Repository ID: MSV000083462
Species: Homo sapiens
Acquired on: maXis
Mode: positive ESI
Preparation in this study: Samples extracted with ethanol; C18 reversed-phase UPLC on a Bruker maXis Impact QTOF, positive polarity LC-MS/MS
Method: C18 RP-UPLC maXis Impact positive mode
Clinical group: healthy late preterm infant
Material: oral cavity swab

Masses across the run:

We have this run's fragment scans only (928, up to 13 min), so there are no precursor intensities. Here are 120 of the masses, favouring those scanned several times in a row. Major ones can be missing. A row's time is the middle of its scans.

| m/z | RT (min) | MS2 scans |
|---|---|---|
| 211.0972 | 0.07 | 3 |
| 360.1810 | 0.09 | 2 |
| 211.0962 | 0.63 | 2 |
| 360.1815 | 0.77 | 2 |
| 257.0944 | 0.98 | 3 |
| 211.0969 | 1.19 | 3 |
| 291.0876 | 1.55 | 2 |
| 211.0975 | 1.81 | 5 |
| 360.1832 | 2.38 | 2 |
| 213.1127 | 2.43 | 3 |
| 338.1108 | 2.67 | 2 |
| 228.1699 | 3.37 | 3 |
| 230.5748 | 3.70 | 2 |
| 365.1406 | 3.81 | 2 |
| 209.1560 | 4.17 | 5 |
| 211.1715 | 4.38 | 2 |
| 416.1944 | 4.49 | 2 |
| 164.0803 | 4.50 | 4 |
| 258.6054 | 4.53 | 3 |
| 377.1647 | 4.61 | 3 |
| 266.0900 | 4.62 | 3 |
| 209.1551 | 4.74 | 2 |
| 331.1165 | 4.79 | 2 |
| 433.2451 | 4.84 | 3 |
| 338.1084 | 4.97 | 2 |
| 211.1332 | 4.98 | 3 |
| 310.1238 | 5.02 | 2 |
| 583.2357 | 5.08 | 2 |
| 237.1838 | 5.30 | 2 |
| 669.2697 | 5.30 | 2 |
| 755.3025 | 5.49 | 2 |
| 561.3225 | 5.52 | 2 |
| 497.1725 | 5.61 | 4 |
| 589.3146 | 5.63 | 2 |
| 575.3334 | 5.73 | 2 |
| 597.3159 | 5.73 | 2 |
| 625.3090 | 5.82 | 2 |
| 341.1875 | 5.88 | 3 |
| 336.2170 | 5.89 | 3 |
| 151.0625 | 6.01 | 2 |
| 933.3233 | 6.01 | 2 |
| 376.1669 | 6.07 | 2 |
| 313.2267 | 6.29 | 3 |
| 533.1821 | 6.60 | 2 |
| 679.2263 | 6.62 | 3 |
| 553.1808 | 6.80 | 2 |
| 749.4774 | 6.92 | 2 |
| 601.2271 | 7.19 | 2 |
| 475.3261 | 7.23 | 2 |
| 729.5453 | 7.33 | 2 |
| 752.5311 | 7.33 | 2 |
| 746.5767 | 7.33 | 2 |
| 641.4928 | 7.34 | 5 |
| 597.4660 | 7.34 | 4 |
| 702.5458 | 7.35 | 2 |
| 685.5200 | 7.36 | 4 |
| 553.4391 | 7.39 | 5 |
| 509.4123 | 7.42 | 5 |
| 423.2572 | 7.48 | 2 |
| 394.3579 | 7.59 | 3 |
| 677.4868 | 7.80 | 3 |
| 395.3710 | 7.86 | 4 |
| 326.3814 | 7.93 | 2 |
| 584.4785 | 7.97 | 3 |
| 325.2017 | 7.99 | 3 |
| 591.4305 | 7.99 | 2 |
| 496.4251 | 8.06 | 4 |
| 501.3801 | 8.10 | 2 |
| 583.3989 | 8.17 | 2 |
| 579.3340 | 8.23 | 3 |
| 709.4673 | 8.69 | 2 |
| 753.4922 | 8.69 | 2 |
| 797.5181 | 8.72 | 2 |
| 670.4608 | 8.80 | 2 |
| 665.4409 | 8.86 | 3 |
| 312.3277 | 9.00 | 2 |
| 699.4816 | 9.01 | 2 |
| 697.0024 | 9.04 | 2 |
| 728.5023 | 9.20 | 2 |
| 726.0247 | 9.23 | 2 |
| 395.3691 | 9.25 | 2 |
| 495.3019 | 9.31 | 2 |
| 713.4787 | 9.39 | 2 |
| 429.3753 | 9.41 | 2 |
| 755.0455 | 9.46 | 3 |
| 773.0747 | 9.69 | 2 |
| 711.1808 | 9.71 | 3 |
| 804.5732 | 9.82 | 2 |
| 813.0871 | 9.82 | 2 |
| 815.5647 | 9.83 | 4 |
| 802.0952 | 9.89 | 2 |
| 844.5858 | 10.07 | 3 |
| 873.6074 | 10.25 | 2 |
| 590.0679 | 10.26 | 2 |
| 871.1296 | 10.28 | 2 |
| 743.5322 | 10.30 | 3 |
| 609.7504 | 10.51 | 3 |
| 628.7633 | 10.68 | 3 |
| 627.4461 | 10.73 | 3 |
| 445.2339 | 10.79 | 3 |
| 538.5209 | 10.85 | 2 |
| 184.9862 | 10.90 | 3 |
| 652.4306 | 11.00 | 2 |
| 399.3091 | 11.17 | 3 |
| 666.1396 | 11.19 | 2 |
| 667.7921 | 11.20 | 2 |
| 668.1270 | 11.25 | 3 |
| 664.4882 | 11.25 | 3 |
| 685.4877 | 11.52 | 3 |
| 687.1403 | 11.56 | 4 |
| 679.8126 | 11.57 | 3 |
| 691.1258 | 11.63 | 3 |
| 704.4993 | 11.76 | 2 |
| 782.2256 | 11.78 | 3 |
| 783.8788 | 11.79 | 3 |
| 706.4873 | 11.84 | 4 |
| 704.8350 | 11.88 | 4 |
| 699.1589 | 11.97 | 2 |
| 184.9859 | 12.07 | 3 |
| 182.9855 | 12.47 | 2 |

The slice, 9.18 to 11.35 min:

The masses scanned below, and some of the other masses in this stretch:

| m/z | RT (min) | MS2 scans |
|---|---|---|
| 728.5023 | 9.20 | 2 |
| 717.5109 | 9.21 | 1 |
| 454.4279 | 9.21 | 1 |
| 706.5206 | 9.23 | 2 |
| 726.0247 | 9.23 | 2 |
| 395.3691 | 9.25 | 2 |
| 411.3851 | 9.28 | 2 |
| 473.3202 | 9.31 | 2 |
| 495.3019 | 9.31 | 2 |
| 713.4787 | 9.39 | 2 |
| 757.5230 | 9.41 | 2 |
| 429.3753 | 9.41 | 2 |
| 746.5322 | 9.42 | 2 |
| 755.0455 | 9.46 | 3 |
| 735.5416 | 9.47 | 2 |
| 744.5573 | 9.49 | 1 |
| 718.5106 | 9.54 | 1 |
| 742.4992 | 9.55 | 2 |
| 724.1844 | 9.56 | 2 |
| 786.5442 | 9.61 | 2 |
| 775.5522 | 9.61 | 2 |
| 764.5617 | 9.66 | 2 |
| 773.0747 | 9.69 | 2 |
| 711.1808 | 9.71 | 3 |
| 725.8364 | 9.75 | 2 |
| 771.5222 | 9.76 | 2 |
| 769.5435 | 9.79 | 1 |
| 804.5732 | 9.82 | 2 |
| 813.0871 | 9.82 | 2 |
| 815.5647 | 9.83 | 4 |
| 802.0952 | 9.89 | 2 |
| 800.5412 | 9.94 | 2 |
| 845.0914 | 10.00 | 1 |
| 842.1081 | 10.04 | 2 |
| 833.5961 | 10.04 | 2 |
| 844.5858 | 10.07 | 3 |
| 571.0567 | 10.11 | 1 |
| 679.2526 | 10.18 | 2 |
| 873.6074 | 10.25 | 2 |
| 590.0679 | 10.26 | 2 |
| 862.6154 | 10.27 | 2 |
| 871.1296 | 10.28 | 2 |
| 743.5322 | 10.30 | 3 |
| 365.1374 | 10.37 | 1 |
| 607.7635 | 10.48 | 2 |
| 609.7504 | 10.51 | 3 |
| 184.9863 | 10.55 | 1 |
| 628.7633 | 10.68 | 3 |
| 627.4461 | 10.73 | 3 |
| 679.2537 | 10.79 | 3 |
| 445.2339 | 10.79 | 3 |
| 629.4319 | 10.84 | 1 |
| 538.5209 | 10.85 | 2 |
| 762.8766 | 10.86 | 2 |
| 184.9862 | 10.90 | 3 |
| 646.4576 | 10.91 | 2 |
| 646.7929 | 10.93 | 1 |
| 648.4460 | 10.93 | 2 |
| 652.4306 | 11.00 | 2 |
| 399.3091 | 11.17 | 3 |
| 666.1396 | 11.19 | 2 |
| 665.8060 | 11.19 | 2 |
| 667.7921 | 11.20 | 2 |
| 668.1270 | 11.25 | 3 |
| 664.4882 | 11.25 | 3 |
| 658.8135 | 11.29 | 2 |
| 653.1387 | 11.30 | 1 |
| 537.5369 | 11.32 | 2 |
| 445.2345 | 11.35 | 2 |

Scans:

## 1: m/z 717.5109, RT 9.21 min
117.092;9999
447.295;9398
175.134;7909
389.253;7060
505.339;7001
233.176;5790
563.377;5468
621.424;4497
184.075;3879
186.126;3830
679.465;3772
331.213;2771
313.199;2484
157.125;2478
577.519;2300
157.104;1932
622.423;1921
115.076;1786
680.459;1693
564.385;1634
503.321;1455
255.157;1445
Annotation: By mass alone: 157.125 C9H17O2+. Candidate ion formulas, none certain: C46H69O6+ 0.20; C39H74O9P+ 0.18. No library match.

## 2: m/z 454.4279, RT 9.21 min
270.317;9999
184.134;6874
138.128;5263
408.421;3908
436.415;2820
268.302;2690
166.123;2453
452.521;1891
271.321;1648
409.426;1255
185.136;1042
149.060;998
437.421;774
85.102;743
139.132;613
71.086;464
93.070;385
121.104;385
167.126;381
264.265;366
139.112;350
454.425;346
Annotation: Neutral losses: CH2O2 to 408.421. Tentatively 10-(octadecylamino)-10-oxodecanoic acid, CCCCCCCCCCCCCCCCCCNC(=O)CCCCCCCCC(=O)O or a related isomer (C28H55NO3, [M+H]+). Estimated probability 0.68. Likely class: Fatty Acyls.

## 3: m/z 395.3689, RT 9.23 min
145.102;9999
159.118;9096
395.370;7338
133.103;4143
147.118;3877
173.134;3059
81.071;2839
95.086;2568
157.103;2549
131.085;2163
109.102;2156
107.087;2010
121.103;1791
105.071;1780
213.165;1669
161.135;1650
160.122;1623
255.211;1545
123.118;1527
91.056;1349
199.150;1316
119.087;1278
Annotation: C29H47+; most likely C29H50O2 as [M+H-2H2O]+. No structure assigned. Estimated probability 0.90. Likely class: Steroids and steroid derivatives.

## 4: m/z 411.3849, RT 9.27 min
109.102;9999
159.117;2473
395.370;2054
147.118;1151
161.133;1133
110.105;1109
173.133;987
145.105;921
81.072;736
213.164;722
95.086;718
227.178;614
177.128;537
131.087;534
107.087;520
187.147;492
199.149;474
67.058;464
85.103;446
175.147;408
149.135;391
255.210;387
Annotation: C26H51O3+; most likely C26H50O3 as [M+H]+. No structure assigned. This scan alone may not settle the call. Estimated probability 0.87.

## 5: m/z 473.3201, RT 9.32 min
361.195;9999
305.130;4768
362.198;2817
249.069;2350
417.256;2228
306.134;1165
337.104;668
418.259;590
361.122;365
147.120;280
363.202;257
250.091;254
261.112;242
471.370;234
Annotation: C29H46O3P+; most likely C29H45O3P as [M+H]+. No structure assigned. Estimated probability 0.94. Likely class: Benzene and substituted derivatives.
Possible structures for C29H45O3P [M+H]+ (probability):
  CC(C)(C)c1ccc(OP(C)(=O)Oc2ccc(C(C)(C)C)cc2C(C)(C)C)c(C(C)(C)C)c1, p=0.25
  bis(2,4-ditert-butylphenyl) methyl phosphite, COP(Oc1ccc(C(C)(C)C)cc1C(C)(C)C)Oc1ccc(C(C)(C)C)cc1C(C)(C)C, p=0.14
  Cc1cc(C(C)(C)C)c(OP(O)Oc2ccc(C(C)(C)C)cc2C(C)(C)C)c(C(C)(C)C)c1, p=0.11
  none of these, p=0.50

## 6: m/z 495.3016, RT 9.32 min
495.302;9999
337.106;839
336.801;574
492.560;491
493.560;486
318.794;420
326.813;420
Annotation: Appears at about the same time as scan 5, and together they fit one molecule, C29H45O3P, as [M+H]+ there and [M+Na]+ here. The ion is then C29H45NaO3P+.

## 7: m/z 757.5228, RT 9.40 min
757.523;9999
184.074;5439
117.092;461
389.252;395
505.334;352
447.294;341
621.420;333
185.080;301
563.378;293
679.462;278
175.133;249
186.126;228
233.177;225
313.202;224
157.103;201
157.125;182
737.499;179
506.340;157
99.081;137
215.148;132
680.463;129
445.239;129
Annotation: Tentative composition C42H75N2NaO6P+. This ion alone may not settle the call. Estimated probability 0.84.

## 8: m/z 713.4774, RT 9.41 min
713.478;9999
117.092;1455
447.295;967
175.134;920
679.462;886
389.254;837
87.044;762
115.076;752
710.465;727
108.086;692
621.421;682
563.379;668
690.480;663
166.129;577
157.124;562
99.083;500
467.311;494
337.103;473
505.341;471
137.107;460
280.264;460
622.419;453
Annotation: Neutral losses: C3H9NO2 to 622.419. By mass alone: 87.044 C4H7O2+. No formula scored well. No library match.

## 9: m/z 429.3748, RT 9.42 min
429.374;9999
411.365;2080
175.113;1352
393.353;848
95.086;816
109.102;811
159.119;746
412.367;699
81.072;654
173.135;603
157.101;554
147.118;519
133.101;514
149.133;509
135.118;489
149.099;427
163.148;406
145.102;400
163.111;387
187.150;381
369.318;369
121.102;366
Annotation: Neutral losses: H2O to 411.365, 2 H2O to 393.353. Tentatively CCC(CCC(C)C1CCC2C3C(=O)C=C4CC(O)CCC4(C)C3CCC12C)C(C)C or a related isomer (C29H48O2, [M+H]+). Estimated probability 0.51. Likely class: Steroids and steroid derivatives.
Possible structures for C29H48O2 [M+H]+ (probability):
  CCC(CCC(C)C1CCC2C3C(=O)C=C4CC(O)CCC4(C)C3CCC12C)C(C)C, p=0.24
  6alpha-hydroxystigmast-4-en-3-one, CCC(CCC(C)C1CCC2C3CC(O)C4=CC(=O)CCC4(C)C3CCC12C)C(C)C, p=0.10
  CCC(CCC(C)C1CCC2C3C(C=O)=C4CC(O)CCC4(C)C3CCC12C)C(C)C, p=0.05
  none of these, p=0.61

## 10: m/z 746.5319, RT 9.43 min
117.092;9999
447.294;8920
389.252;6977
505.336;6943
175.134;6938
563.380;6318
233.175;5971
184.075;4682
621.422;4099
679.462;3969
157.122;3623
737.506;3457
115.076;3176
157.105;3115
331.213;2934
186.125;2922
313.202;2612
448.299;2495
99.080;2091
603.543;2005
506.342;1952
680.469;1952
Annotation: Candidate ion formulas, none certain: C40H77NO9P+ 0.38. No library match.

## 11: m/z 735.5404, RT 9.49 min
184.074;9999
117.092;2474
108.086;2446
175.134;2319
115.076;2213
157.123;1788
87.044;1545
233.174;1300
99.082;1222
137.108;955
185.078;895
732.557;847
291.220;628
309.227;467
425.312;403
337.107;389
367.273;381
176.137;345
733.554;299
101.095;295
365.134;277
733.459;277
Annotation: Composition C42H76N2O6P+; not identified further. Estimated probability 0.90.

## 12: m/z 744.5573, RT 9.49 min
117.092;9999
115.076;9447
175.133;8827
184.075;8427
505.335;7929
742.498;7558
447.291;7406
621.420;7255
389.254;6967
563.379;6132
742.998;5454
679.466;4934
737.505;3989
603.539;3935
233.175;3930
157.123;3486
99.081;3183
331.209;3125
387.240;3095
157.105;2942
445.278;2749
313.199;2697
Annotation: Neutral losses: C2H8NO4P to 603.539. Composition C41H79NO8P+; not identified further. Estimated probability 0.93. Likely class: Glycerophospholipids. This scan alone may not settle the call.

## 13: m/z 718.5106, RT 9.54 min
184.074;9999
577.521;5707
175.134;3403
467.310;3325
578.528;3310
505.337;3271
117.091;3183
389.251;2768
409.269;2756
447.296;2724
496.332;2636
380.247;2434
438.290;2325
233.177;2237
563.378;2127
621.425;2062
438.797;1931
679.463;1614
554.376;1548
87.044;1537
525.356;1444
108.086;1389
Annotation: Tentative composition C42H73NO6P+. This ion alone may not settle the call. Estimated probability 0.65.

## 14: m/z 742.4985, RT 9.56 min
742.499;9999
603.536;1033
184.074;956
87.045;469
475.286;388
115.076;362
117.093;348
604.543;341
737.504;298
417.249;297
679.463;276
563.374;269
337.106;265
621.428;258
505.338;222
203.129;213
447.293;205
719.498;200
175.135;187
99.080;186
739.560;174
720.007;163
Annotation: By mass alone: 87.045 C4H7O2+. Candidate ion formulas, none certain: C40H73NO9P+ 0.13. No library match.

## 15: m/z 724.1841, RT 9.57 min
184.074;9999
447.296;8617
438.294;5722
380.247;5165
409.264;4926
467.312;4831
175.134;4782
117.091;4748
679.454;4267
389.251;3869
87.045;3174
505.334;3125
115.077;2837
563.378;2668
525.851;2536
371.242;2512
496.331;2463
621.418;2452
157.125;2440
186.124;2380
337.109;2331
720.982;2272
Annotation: By mass alone: 157.125 C9H17O2+, 87.045 C4H7O2+. No formula scored well. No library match.

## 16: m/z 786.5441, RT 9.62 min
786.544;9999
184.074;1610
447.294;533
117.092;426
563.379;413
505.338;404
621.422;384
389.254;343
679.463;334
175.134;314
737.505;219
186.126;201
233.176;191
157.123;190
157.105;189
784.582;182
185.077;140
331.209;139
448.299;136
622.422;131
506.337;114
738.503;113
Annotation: Tentative composition C44H78NNaO7P+. This ion alone may not settle the call. Estimated probability 0.76.

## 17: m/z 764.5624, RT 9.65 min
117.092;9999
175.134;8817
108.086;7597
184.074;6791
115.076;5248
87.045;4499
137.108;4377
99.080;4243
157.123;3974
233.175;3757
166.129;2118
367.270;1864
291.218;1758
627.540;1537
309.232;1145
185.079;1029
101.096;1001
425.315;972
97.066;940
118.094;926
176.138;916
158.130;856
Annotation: Level 3: PC O-36:6 | C44H78NO7P | [M+H]+. Only the total of carbons and double bonds is known.

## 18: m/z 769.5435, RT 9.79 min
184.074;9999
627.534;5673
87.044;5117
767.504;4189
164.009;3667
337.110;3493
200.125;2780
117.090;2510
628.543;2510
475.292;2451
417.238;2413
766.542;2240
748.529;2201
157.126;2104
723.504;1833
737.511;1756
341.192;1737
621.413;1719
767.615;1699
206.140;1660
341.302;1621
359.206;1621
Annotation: Neutral losses: C2H6O to 723.504. By mass alone: 87.044 C4H7O2+. No formula scored well. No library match.

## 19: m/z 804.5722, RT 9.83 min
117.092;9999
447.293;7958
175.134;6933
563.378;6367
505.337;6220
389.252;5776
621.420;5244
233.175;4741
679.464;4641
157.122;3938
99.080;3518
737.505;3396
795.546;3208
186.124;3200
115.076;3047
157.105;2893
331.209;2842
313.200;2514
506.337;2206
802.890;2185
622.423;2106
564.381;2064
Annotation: No formula scored well. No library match.

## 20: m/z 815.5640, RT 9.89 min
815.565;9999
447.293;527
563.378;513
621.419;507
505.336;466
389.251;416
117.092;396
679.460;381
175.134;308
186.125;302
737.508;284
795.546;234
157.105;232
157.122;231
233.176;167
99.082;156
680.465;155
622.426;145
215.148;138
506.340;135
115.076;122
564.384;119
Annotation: Composition C46H81NaO8P+; not identified further. This ion alone may not settle the call. Estimated probability 0.90.

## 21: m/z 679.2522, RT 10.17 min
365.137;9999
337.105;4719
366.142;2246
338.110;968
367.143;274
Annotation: Candidate ion formulas, none certain: C40H39O10+ 0.17. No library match.

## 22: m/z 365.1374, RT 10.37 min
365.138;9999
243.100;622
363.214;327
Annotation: Tentative composition C20H22NaO5+. This scan alone may not settle the call. Estimated probability 0.86.

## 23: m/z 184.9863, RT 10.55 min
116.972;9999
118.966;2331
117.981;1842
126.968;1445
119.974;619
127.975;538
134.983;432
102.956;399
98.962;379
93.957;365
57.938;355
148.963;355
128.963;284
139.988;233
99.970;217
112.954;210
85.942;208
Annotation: Likely inorganic or metal-containing ion. Estimated probability 0.80.

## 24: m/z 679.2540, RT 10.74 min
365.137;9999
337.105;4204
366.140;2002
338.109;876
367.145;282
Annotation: Candidate ion formulas, none certain: C40H39O10+ 0.13. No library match.

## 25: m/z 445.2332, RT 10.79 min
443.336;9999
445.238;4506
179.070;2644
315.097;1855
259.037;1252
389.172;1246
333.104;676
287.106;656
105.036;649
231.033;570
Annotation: Neutral losses: C4H8 to 389.172. Tentative composition C20H39NaO7P+.

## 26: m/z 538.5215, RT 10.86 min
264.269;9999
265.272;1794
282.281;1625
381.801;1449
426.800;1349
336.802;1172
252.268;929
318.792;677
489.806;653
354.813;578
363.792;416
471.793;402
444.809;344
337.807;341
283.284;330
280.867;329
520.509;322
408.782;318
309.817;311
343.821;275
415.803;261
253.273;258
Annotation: Level 3: Cer 18:1;O2/16:0 | C34H67NO3 | [M+H]+.

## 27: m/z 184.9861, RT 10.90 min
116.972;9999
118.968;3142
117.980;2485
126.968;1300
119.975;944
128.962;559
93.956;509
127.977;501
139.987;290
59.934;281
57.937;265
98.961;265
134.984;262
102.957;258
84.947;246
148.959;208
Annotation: Likely inorganic or metal-containing ion. Estimated probability 0.80.

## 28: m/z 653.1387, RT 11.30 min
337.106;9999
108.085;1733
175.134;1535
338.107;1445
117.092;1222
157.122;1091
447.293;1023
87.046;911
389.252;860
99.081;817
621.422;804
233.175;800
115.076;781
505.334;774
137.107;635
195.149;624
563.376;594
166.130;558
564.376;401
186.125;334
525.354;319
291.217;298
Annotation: By mass alone: 87.046 C4H7O2+. No formula scored well. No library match.

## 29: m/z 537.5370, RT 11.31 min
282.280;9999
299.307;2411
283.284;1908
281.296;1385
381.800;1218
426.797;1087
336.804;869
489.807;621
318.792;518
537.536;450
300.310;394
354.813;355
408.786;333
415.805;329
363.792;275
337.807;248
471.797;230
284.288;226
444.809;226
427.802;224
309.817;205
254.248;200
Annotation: Tentatively N-[2-(hexadecanoylamino)ethyl]hexadecanamide, CCCCCCCCCCCCCCCC(=O)NCCNC(=O)CCCCCCCCCCCCCCC or a related isomer (C34H68N2O2, [M+H]+). Estimated probability 0.66. Likely class: Fatty Acyls.

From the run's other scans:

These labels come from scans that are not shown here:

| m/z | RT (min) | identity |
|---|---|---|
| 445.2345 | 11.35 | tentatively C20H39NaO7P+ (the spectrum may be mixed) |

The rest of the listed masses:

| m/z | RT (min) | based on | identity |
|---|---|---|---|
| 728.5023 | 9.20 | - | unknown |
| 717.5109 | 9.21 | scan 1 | unknown |
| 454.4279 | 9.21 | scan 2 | tentatively 10-(octadecylamino)-10-oxodecanoic acid or an isomer, C28H55NO3 [M+H]+, usually a lab contaminant |
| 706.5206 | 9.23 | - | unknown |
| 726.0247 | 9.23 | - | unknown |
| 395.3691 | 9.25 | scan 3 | probably C29H50O2 [M+H-2H2O]+ |
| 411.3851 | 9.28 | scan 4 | probably C26H50O3 [M+H]+ |
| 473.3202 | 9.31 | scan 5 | probably C29H45O3P [M+H]+ |
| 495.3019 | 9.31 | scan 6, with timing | probably [M+Na]+ of the molecule that gives 473.3202 (C29H45O3P) |
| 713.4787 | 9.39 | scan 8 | unknown |
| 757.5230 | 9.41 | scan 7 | tentatively C42H75N2NaO6P+ |
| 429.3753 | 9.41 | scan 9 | tentatively CCC(CCC(C)C1CCC2C3C(=O)C=C4CC(O)CCC4(C)C3CCC12C)C(C)C or an isomer, C29H48O2 [M+H]+ |
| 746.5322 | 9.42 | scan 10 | unknown |
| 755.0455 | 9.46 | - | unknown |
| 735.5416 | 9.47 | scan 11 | C42H76N2O6P+ |
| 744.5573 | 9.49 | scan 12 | probably C41H79NO8P+ |
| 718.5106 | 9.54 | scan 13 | tentatively C42H73NO6P+ |
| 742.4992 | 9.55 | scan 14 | unknown |
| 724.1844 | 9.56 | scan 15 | unknown |
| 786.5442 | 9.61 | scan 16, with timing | probably [M+Na]+ of the molecule that gives 764.5617 (PC O-36:6) |
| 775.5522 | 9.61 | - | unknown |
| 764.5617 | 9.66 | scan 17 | PC O-36:6, C44H78NO7P [M+H]+ |
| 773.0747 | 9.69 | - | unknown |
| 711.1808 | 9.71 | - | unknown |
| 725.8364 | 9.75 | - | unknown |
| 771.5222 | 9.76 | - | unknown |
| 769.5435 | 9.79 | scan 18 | unknown |
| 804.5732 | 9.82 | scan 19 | unknown |
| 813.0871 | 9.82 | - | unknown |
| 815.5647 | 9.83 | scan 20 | probably C46H81NaO8P+ |
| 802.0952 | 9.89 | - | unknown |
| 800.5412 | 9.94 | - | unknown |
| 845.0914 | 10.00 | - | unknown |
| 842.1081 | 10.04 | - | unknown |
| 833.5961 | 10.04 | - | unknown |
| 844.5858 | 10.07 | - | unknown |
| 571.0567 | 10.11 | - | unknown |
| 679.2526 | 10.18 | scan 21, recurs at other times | unknown (perhaps background, or a peak's tail) |
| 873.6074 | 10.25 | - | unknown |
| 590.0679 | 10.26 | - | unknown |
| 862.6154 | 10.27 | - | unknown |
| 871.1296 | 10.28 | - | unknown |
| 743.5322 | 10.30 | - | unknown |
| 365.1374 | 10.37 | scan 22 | tentatively C20H22NaO5+ |
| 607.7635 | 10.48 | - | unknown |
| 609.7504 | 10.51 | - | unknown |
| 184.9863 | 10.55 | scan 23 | probably an inorganic or metal-containing ion |
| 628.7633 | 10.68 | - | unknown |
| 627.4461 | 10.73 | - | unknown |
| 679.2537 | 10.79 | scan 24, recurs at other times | unknown (perhaps background, or a peak's tail) |
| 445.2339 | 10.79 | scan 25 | tentatively C20H39NaO7P+ |
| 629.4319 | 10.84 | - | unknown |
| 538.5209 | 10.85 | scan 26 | Cer 18:1;O2/16:0, C34H67NO3 [M+H]+ |
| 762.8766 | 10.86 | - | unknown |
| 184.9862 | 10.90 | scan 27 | probably an inorganic or metal-containing ion |
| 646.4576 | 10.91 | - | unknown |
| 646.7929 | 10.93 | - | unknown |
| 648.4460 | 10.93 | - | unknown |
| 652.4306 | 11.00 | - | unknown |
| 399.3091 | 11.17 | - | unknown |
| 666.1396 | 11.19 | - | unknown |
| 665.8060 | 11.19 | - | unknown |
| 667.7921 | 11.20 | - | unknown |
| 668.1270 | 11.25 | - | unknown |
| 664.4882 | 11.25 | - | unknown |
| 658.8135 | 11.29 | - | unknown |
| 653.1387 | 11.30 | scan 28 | unknown |
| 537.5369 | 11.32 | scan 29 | tentatively N-[2-(hexadecanoylamino)ethyl]hexadecanamide or an isomer, C34H68N2O2 [M+H]+, usually a lab contaminant |

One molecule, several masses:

- At 9.31 min, 2 masses probably come from one molecule, C29H45O3P: 473.3202 [M+H]+ and 495.3019 [M+Na]+.
- At 9.66 min, 2 masses probably come from one molecule, PC O-36:6 (C44H78NO7P): 764.5617 [M+H]+ and 786.5442 [M+Na]+.